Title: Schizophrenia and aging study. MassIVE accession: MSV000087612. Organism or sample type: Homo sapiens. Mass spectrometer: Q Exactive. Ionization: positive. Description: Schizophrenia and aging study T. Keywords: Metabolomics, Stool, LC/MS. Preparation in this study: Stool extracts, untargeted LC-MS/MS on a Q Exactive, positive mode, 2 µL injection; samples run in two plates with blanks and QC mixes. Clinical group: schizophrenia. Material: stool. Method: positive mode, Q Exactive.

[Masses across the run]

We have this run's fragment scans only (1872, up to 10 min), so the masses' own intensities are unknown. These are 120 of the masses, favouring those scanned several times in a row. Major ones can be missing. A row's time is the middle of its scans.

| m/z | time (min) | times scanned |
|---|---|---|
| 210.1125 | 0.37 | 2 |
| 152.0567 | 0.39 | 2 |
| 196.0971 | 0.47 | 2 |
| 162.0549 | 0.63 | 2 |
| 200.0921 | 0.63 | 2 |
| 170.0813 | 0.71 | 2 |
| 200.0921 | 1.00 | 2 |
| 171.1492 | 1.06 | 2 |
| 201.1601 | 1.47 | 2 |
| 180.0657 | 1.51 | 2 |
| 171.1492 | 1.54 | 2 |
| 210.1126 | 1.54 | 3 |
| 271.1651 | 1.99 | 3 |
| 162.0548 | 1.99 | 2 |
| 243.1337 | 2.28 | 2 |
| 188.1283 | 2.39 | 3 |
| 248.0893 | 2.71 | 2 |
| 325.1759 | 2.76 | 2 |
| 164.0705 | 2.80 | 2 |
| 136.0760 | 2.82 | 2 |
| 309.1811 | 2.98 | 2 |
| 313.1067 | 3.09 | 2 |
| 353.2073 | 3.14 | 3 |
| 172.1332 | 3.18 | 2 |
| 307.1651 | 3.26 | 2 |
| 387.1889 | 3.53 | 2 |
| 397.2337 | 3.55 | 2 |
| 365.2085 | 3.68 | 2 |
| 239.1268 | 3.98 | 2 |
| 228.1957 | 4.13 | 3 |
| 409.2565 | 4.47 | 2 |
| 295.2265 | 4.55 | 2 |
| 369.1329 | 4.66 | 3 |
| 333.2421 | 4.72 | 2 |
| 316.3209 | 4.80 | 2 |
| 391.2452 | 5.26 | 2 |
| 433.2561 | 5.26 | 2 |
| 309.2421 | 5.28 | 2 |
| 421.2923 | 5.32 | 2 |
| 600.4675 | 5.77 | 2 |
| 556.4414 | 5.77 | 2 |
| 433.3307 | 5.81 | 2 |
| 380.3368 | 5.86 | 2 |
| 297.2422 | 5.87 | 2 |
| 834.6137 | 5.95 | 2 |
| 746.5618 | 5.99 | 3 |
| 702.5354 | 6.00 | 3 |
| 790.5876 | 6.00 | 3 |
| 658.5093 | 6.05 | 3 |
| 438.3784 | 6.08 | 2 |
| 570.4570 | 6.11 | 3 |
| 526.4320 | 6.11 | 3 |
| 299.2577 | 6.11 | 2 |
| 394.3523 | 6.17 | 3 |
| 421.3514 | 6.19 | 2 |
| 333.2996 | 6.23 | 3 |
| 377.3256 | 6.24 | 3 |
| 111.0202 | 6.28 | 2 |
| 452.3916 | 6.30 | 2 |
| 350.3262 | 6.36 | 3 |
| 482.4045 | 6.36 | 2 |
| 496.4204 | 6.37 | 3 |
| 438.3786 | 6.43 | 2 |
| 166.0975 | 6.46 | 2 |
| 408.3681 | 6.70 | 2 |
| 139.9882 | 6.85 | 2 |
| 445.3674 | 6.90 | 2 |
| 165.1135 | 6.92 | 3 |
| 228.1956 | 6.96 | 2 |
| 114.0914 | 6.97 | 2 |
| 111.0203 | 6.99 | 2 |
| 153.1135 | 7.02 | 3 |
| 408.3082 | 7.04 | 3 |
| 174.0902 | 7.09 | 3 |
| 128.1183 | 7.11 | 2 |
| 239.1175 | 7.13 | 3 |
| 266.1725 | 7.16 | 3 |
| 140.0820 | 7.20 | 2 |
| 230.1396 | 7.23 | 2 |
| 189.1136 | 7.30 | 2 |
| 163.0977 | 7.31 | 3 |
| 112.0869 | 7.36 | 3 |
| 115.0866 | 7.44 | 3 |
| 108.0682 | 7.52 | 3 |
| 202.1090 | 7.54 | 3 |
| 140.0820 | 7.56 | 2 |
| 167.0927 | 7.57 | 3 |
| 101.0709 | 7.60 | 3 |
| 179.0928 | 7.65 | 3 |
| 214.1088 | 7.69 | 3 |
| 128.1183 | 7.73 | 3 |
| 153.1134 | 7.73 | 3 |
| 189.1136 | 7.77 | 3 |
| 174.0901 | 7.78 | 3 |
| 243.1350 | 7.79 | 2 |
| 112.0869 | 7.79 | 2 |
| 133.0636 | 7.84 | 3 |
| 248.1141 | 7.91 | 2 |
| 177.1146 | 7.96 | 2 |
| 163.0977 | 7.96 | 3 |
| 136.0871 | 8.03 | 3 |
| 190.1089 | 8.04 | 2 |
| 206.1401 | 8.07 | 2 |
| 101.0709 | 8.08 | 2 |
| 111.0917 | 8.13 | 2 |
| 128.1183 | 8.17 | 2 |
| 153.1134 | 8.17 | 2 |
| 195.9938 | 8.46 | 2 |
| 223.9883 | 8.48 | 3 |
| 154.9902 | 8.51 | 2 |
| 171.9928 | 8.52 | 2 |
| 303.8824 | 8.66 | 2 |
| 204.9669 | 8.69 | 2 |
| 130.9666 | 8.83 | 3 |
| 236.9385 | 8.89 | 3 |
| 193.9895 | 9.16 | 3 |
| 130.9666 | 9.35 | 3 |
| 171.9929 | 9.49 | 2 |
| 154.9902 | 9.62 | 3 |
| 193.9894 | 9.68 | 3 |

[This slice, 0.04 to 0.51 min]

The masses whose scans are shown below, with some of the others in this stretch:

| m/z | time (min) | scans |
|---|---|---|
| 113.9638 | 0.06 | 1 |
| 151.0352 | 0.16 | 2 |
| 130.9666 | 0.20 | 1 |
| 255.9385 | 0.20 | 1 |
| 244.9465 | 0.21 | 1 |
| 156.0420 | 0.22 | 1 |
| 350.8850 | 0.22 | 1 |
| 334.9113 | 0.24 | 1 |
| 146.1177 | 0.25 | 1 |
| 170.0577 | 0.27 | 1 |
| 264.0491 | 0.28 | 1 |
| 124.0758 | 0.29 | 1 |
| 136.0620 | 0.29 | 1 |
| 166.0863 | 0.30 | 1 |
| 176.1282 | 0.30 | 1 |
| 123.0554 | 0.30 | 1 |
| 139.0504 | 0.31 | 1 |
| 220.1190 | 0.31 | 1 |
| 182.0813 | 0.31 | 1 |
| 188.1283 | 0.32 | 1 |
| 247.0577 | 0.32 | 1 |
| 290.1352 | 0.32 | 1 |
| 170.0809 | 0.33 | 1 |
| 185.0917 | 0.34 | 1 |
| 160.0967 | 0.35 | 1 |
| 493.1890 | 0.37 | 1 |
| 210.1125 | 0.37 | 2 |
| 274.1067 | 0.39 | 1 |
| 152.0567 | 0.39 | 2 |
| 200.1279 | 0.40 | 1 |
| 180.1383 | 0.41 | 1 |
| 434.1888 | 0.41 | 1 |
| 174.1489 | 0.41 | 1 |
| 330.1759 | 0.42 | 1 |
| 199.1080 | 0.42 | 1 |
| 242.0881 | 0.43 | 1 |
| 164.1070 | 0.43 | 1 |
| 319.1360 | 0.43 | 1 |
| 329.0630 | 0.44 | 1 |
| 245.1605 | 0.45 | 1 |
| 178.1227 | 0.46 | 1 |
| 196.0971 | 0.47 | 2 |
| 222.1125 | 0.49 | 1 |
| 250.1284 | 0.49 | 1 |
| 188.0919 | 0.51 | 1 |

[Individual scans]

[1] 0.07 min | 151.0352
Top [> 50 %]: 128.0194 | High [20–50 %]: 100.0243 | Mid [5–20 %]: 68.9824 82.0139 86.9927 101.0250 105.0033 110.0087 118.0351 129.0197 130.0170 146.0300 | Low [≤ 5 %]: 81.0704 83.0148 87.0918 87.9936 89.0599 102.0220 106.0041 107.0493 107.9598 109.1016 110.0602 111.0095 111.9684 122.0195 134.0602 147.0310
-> Probably not a sample metabolite as such: magnesium adduct ion, MgC5H7N2O2+.

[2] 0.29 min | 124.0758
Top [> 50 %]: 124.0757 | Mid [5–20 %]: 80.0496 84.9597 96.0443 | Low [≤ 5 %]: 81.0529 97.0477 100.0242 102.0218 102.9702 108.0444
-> The ion is C7H10NO+. Possibly formed in the source.
Assigned peaks: m/z 80.0496 C5H6N+ loss of C2H4O; m/z 96.0443 C5H6NO+ loss of C2H4; m/z 108.0444 C6H6NO+ loss of CH4; m/z 124.0757 C7H10NO+ (precursor)

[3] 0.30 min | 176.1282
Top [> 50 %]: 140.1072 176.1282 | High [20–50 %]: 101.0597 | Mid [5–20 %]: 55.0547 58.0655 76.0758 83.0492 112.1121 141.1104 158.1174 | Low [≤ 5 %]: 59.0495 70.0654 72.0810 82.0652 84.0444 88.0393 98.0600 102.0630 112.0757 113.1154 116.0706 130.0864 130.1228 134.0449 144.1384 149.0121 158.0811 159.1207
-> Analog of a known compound (CC(CO)NCCCC(=O)O); mass difference +14.0157, +CH2. That gives C8H17NO3 ([M+H]+). Treat the relationship as a lead only.
Assigned peaks: m/z 58.0655 C3H8N+ loss of C5H10O3; m/z 72.0810 C4H10N+ loss of C4H8O3; m/z 76.0758 C3H10NO+ loss of C5H8O2; m/z 83.0492 C5H7O+; m/z 101.0597 C5H9O2+ loss of C3H9NO; m/z 112.1121 C7H14N+ loss of CH2O2 + H2O; m/z 140.1072 C8H14NO+ loss of 2 H2O; m/z 158.1174 C8H16NO2+ loss of H2O; m/z 176.1282 C8H18NO3+ (precursor)

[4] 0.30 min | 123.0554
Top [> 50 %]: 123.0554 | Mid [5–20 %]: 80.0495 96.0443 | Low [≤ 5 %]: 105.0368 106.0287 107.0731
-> Best structure, with high confidence: Nicotinamide, NC(=O)c1cccnc1 (C6H6N2O, [M+H]+). Class: Pyridines and derivatives.
Assigned peaks: m/z 80.0495 C5H6N+ loss of HNCO; m/z 96.0443 C5H6NO+ loss of HCN; m/z 106.0287 C6H4NO+ loss of NH3; m/z 123.0554 C6H7N2O+ (precursor)
Possible structures for C6H6N2O [M+H]+ (probability): Nicotinamide, NC(=O)c1cccnc1 (0.91); none of these (0.09)

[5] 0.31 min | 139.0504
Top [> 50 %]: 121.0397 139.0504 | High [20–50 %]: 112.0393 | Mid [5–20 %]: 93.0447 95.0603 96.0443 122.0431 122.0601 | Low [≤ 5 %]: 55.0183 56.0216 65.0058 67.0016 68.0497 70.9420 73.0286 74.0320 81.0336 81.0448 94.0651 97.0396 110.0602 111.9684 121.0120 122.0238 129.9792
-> Likely Urocanic acid, O=C(O)C=Cc1cnc[nH]1 (C6H6N2O2, [M+H]+). Class: Azoles.
Assigned peaks: m/z 55.0183 C3H3O+ loss of C3H4N2O; m/z 73.0286 C3H5O2+ loss of C3H2N2; m/z 93.0447 C5H5N2+ loss of CH2O2; m/z 95.0603 C5H7N2+ loss of CO2; m/z 96.0443 C5H6NO+ loss of HNCO; m/z 112.0393 C5H6NO2+ loss of HCN; m/z 121.0397 C6H5N2O+ loss of H2O; m/z 139.0504 C6H7N2O2+ (precursor)
Possible structures for C6H6N2O2 [M+H]+ (probability): Urocanic acid, O=C(O)C=Cc1cnc[nH]1 (0.87); none of these (0.13)

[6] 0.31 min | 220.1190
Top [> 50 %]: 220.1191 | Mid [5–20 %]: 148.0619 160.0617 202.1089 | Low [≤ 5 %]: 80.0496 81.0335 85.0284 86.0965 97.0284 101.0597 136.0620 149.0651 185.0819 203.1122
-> Likely Zeatin, CC(=CCNc1nc[nH]c2ncnc1-2)CO (C10H13N5O, [M+H]+). Class: Imidazopyrimidines.
Assigned peaks: m/z 80.0496 C5H6N+ loss of C5H8N4O; m/z 136.0620 C5H6N5+ protonated adenine; m/z 148.0619 C6H6N5+ (piece *CNc1nc[nH]c2ncnc1-2); m/z 160.0617 C7H6N5+ loss of C3H8O; m/z 185.0819 C10H9N4+ loss of H2O + NH3; m/z 202.1089 C10H12N5+ loss of H2O; m/z 220.1191 C10H14N5O+ (precursor)
Possible structures for C10H13N5O [M+H]+ (probability): Zeatin, CC(=CCNc1nc[nH]c2ncnc1-2)CO (0.89); none of these (0.11)

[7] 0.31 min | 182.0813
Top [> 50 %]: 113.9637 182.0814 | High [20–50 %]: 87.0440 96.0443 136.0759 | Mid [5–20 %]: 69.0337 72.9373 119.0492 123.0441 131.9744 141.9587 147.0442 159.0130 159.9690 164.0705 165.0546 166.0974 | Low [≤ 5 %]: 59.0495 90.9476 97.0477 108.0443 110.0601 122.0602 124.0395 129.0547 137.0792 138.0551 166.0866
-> Tentatively Tyrosine, NC(Cc1ccc(O)cc1)C(=O)O (C9H11NO3, [M+H]+).
Assigned peaks: m/z 69.0337 C4H5O+ loss of C5H7NO2; m/z 87.0440 C4H7O2+ loss of C5H5NO; m/z 96.0443 C5H6NO+ loss of C4H6O2; m/z 119.0492 C8H7O+ loss of CH5NO2; m/z 122.0602 C7H8NO+ loss of C2H4O2; m/z 123.0441 C7H7O2+ loss of C2H5NO; m/z 124.0395 C6H6NO2+ loss of C3H6O; m/z 136.0759 C8H10NO+ loss of CH2O2; m/z 138.0551 C7H8NO2+ loss of C2H4O; m/z 147.0442 C9H7O2+ loss of H2O + NH3; m/z 164.0705 C9H10NO2+ loss of H2O; m/z 165.0546 C9H9O3+ loss of NH3; m/z 182.0814 C9H12NO3+ (precursor)
Possible structures for C9H11NO3 [M+H]+ (probability): Tyrosine, NC(Cc1ccc(O)cc1)C(=O)O (0.66); none of these (0.34)

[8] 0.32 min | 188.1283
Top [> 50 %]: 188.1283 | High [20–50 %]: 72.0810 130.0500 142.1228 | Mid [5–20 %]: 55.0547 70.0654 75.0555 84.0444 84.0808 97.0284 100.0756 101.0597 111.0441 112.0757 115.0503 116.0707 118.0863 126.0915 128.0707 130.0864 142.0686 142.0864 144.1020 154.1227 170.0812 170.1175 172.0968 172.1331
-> C9H18NO3+; most likely C9H17NO3 as [M+H]+. No structure assigned.
Assigned peaks: m/z 55.0547 C4H7+ loss of C5H11NO3; m/z 70.0654 C4H8N+ loss of C5H10O3; m/z 72.0810 C4H10N+ loss of C5H8O3; m/z 84.0444 C4H6NO+ loss of C5H12O2; m/z 84.0808 C5H10N+ loss of C4H8O3; m/z 97.0284 C5H5O2+; m/z 100.0756 C5H10NO+ loss of C4H8O2; m/z 101.0597 C5H9O2+ loss of C4H9NO; m/z 111.0441 C6H7O2+; m/z 112.0757 C6H10NO+ loss of C3H8O2; m/z 116.0707 C5H10NO2+ loss of C4H8O; m/z 118.0863 C5H12NO2+ loss of C4H6O; m/z 126.0915 C7H12NO+ loss of C2H6O2; m/z 128.0707 C6H10NO2+ loss of C3H8O; m/z 130.0500 C5H8NO3+ loss of C4H10; m/z 130.0864 C6H12NO2+ loss of C3H6O; m/z 142.0864 C7H12NO2+ loss of C2H6O; m/z 142.1228 C8H16NO+ loss of CH2O2; m/z 144.1020 C7H14NO2+ loss of C2H4O; m/z 170.1175 C9H16NO2+ loss of H2O; m/z 172.0968 C8H14NO3+ loss of CH4; m/z 188.1283 C9H18NO3+ (precursor)

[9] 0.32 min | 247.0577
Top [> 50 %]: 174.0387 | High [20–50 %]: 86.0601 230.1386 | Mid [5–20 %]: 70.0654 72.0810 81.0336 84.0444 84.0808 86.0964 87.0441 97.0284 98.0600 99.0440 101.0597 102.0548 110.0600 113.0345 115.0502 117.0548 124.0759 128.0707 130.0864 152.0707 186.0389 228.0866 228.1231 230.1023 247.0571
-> By mass alone: 130.0864 C6H12NO2+, 128.0707 C6H10NO2+, 117.0548 C5H9O3+, 115.0502 C4H7N2O2+, 113.0345 C4H5N2O2+, 110.0600 C6H8NO+, 102.0548 C4H8NO2+, 101.0597 C5H9O2+, 99.0440 C5H7O2+, 98.0600 C5H8NO+, 97.0284 C5H5O2+, 87.0441 C4H7O2+, 86.0964 C5H12N+, 86.0601 C4H8NO+, 84.0808 C5H10N+, 84.0444 C4H6NO+, 81.0336 C5H5O+, 72.0810 C4H10N+, 70.0654 C4H8N+.

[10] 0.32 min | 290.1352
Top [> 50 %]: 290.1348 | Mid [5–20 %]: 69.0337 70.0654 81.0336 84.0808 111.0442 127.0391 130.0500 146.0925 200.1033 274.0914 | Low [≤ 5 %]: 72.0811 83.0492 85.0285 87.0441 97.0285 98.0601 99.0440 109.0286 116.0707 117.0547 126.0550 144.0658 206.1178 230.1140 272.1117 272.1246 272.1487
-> Best ion formula, uncertain: C11H20N3O6+. A better scan would help confirm this.
Assigned peaks: m/z 69.0337 C4H5O+; m/z 70.0654 C4H8N+; m/z 72.0811 C4H10N+; m/z 81.0336 C5H5O+; m/z 83.0492 C5H7O+; m/z 84.0808 C5H10N+; m/z 85.0285 C4H5O2+; m/z 87.0441 C4H7O2+; m/z 97.0285 C5H5O2+ loss of C6H15N3O4; m/z 98.0601 C5H8NO+ loss of C6H12N2O5; m/z 99.0440 C5H7O2+ loss of C6H13N3O4; m/z 109.0286 C6H5O2+ loss of C5H15N3O4; m/z 111.0442 C6H7O2+ loss of C5H13N3O4; m/z 116.0707 C5H10NO2+ loss of C6H10N2O4; m/z 117.0547 C5H9O3+ loss of C6H11N3O3; m/z 126.0550 C6H8NO2+ loss of C5H12N2O4; m/z 127.0391 C6H7O3+ loss of C5H13N3O3; m/z 130.0500 C5H8NO3+ loss of C6H12N2O3; m/z 144.0658 C6H10NO3+ loss of C5H10N2O3; m/z 146.0925 C5H12N3O2+ loss of C6H8O4; m/z 200.1033 C8H14N3O3+ loss of C3H6O3; m/z 230.1140 C9H16N3O4+ loss of C2H4O2; m/z 272.1246 C11H18N3O5+ loss of H2O; m/z 290.1348 C11H20N3O6+ (precursor)

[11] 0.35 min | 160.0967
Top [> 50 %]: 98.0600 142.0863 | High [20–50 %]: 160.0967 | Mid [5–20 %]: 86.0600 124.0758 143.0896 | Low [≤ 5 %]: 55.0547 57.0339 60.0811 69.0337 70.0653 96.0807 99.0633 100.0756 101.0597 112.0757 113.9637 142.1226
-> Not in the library, but it fragments like N-methyldeoxynojirimycin (CN1CC(O)C(O)C(O)C1CO) offset by -18.0106 = -H2O. That gives C7H14NO3+. The scaffold is a hypothesis.
Assigned peaks: m/z 57.0339 C3H5O+ loss of C4H9NO2; m/z 69.0337 C4H5O+ loss of C3H9NO2; m/z 70.0653 C4H8N+ loss of C3H6O3; m/z 86.0600 C4H8NO+ loss of C3H6O2; m/z 96.0807 C6H10N+ loss of CH2O2 + H2O; m/z 98.0600 C5H8NO+ loss of C2H6O2; m/z 100.0756 C5H10NO+ loss of C2H4O2; m/z 112.0757 C6H10NO+ loss of CH4O2; m/z 124.0758 C7H10NO+ loss of 2 H2O; m/z 142.0863 C7H12NO2+ loss of H2O; m/z 160.0967 C7H14NO3+ (precursor)

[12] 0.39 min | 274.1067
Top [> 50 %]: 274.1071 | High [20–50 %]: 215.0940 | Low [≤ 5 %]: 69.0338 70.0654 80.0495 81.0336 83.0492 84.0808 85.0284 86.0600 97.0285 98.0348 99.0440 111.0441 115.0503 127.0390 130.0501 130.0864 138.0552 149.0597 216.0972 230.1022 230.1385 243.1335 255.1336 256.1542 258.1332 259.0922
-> Best ion formula, uncertain: C15H16NO4+. A better scan would help confirm this.
Assigned peaks: m/z 69.0338 C4H5O+; m/z 70.0654 C4H8N+; m/z 80.0495 C5H6N+ loss of C10H10O4; m/z 81.0336 C5H5O+ loss of C10H11NO3; m/z 83.0492 C5H7O+ loss of C10H9NO3; m/z 84.0808 C5H10N+ loss of C10H6O4; m/z 85.0284 C4H5O2+ loss of C11H11NO2; m/z 86.0600 C4H8NO+ loss of C11H8O3; m/z 97.0285 C5H5O2+ loss of C10H11NO2; m/z 99.0440 C5H7O2+ loss of C10H9NO2; m/z 111.0441 C6H7O2+ loss of C9H9NO2; m/z 127.0390 C6H7O3+ loss of C9H9NO; m/z 130.0501 C5H8NO3+ loss of C10H8O; m/z 138.0552 C7H8NO2+ loss of C8H8O2; m/z 149.0597 C9H9O2+ loss of C6H7NO2; m/z 215.0940 C13H13NO2+•; m/z 274.1071 C15H16NO4+ (precursor)

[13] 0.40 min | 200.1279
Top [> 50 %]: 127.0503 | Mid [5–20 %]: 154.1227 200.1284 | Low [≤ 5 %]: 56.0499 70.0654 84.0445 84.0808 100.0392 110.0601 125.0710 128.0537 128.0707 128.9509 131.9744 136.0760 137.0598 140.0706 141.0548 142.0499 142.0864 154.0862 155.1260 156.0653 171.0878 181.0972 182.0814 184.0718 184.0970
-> Best ion formula, uncertain: C10H18NO3+. Much of the strong signal is not assigned to this ion.

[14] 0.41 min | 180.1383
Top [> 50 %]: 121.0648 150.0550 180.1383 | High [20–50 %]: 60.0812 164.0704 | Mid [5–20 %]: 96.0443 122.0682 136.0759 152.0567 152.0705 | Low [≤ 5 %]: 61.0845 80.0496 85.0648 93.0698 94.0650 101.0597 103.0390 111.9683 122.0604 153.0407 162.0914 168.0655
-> Likely Candicine, C[N+](C)(C)CCc1ccc(O)cc1 (C11H18NO, [M]+). Class: Benzene and substituted derivatives.
Assigned peaks: m/z 60.0812 C3H10N+ protonated trimethylamine; m/z 96.0443 C5H6NO+ loss of C6H12; m/z 121.0648 C8H9O+ (piece *CCc1ccc(O)cc1); m/z 136.0759 C8H10NO+ loss of C3H8; m/z 180.1383 C11H18NO+ (precursor)
Possible structures for C11H18NO [M]+ (probability): Candicine, C[N+](C)(C)CCc1ccc(O)cc1 (0.77); none of these (0.23)

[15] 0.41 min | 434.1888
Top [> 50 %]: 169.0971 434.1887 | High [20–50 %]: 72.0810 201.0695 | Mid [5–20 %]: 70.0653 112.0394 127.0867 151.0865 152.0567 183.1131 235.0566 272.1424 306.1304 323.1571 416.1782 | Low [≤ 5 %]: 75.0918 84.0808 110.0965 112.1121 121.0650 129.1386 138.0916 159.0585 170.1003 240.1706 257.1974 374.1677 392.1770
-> C17H32N5O4S2+; most likely C17H31N5O4S2 as [M+H]+. No structure assigned. Class: Carboxylic acids and derivatives.
Assigned peaks: m/z 70.0653 C4H8N+; m/z 72.0810 C4H10N+; m/z 75.0918 C3H11N2+; m/z 84.0808 C5H10N+; m/z 110.0965 C7H12N+; m/z 112.0394 C5H6NO2+; m/z 112.1121 C7H14N+; m/z 121.0650 C8H9O+; m/z 127.0867 C6H11N2O+; m/z 129.1386 C7H17N2+; m/z 138.0916 C8H12NO+; m/z 151.0865 C8H11N2O+; m/z 159.0585 C6H11N2OS+; m/z 169.0971 C8H13N2O2+; m/z 183.1131 C9H15N2O2+; m/z 235.0566 C8H15N2O2S2+ loss of C9H17N3O2; m/z 240.1706 C12H22N3O2+ loss of C5H10N2O2S2; m/z 257.1974 C12H25N4O2+ loss of C5H7NO2S2; m/z 272.1424 C12H22N3O2S+ loss of C5H10N2O2S; m/z 306.1304 C12H24N3O2S2+ loss of C5H8N2O2; m/z 323.1571 C12H27N4O2S2+ loss of C5H5NO2; m/z 374.1677 C15H28N5O2S2+ loss of C2H4O2; m/z 416.1782 C17H30N5O3S2+ loss of H2O; m/z 434.1887 C17H32N5O4S2+ (precursor)

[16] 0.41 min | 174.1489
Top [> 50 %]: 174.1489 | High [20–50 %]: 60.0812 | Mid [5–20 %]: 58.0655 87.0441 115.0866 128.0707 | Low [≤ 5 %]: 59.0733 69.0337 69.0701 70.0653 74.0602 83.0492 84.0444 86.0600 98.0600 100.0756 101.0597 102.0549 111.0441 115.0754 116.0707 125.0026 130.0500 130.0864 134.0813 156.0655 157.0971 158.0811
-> The ion is C9H20NO2+.
Assigned peaks: m/z 58.0655 C3H8N+ loss of C6H12O2; m/z 60.0812 C3H10N+ loss of C6H10O2; m/z 69.0337 C4H5O+; m/z 69.0701 C5H9+ loss of C4H11NO2; m/z 70.0653 C4H8N+ loss of C5H12O2; m/z 74.0602 C3H8NO+ loss of C6H12O; m/z 83.0492 C5H7O+; m/z 84.0444 C4H6NO+; m/z 86.0600 C4H8NO+ loss of C5H12O; m/z 87.0441 C4H7O2+ loss of C5H13N; m/z 100.0756 C5H10NO+ loss of C4H10O; m/z 101.0597 C5H9O2+ loss of C4H11N; m/z 102.0549 C4H8NO2+ loss of C5H12; m/z 115.0754 C6H11O2+ loss of C3H9N; m/z 116.0707 C5H10NO2+ loss of C4H10; m/z 130.0864 C6H12NO2+ loss of C3H8; m/z 174.1489 C9H20NO2+ (precursor)

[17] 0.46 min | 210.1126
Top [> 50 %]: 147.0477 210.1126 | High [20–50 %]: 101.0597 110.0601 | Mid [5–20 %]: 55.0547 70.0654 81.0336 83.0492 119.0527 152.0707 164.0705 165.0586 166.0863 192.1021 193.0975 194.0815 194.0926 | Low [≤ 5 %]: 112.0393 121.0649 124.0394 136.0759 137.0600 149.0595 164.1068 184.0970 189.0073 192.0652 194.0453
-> The ion is C11H16NO3+.
Assigned peaks: m/z 55.0547 C4H7+ loss of C7H9NO3; m/z 70.0654 C4H8N+ loss of C7H8O3; m/z 81.0336 C5H5O+ loss of C6H11NO2; m/z 83.0492 C5H7O+ loss of C6H9NO2; m/z 101.0597 C5H9O2+ loss of C6H7NO; m/z 110.0601 C6H8NO+ loss of C5H8O2; m/z 112.0393 C5H6NO2+ loss of C6H10O; m/z 121.0649 C8H9O+ loss of C3H7NO2; m/z 124.0394 C6H6NO2+ loss of C5H10O; m/z 136.0759 C8H10NO+ loss of C3H6O2; m/z 137.0600 C8H9O2+ loss of C3H7NO; m/z 149.0595 C9H9O2+ loss of C2H7NO; m/z 152.0707 C8H10NO2+ loss of C3H6O; m/z 164.0705 C9H10NO2+ loss of C2H6O; m/z 164.1068 C10H14NO+ loss of CH2O2; m/z 166.0863 C9H12NO2+ loss of C2H4O; m/z 184.0970 C9H14NO3+ loss of C2H2; m/z 192.1021 C11H14NO2+ loss of H2O; m/z 194.0815 C10H12NO3+ loss of CH4; m/z 210.1126 C11H16NO3+ (precursor)

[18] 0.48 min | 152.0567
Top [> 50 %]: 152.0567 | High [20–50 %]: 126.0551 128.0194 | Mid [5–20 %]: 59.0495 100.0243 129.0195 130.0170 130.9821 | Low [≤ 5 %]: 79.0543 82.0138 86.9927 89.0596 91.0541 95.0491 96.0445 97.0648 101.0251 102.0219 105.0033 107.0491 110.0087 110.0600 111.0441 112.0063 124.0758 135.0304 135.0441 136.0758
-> Best ion formula, uncertain: C5H6N5O+.

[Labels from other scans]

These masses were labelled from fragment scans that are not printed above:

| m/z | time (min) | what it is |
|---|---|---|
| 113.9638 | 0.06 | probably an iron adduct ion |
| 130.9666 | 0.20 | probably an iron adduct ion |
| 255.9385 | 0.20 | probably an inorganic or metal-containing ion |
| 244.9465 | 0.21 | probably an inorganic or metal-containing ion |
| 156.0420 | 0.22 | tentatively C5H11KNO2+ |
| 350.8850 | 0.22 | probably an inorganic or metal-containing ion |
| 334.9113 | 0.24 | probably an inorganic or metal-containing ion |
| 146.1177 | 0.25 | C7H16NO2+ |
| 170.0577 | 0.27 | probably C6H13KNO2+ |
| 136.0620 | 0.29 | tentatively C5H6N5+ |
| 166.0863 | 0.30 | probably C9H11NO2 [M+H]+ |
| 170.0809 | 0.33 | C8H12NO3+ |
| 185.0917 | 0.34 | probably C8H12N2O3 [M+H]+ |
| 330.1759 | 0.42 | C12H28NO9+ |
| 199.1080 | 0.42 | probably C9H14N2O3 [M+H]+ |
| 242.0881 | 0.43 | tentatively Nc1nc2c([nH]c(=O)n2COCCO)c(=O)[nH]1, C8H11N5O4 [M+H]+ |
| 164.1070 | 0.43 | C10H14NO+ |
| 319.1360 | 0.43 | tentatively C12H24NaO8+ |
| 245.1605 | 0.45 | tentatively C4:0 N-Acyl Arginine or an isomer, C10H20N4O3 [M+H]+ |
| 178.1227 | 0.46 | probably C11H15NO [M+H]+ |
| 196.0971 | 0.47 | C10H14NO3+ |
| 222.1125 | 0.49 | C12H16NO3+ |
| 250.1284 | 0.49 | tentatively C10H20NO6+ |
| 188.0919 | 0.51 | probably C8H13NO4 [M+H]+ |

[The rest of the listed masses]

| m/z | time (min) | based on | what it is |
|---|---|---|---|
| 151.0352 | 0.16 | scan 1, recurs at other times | probably a magnesium adduct ion (perhaps background, or a peak's tail) |
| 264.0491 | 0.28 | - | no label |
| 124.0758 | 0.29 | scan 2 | C7H10NO+ |
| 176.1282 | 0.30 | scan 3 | probably C8H17NO3 [M+H]+ |
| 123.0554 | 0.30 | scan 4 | Nicotinamide, C6H6N2O [M+H]+ |
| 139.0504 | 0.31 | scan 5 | likely Urocanic acid, C6H6N2O2 [M+H]+ |
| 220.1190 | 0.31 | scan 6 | likely Zeatin, C10H13N5O [M+H]+ |
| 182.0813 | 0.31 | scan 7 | tentatively Tyrosine, C9H11NO3 [M+H]+ |
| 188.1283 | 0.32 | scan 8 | probably C9H17NO3 [M+H]+ |
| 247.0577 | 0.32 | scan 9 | no label |
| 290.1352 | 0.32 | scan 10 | tentatively C11H20N3O6+ |
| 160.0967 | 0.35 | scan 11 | C7H14NO3+ |
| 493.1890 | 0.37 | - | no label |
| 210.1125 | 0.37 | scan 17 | C11H16NO3+ |
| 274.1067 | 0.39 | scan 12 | tentatively C15H16NO4+ |
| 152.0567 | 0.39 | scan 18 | tentatively C5H6N5O+ |
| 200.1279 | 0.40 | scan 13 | tentatively C10H18NO3+ (the spectrum may be mixed) |
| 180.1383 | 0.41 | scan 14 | likely Candicine, C11H18NO [M]+ |
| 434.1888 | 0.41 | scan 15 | probably C17H31N5O4S2 [M+H]+ |
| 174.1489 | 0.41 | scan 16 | C9H20NO2+ |
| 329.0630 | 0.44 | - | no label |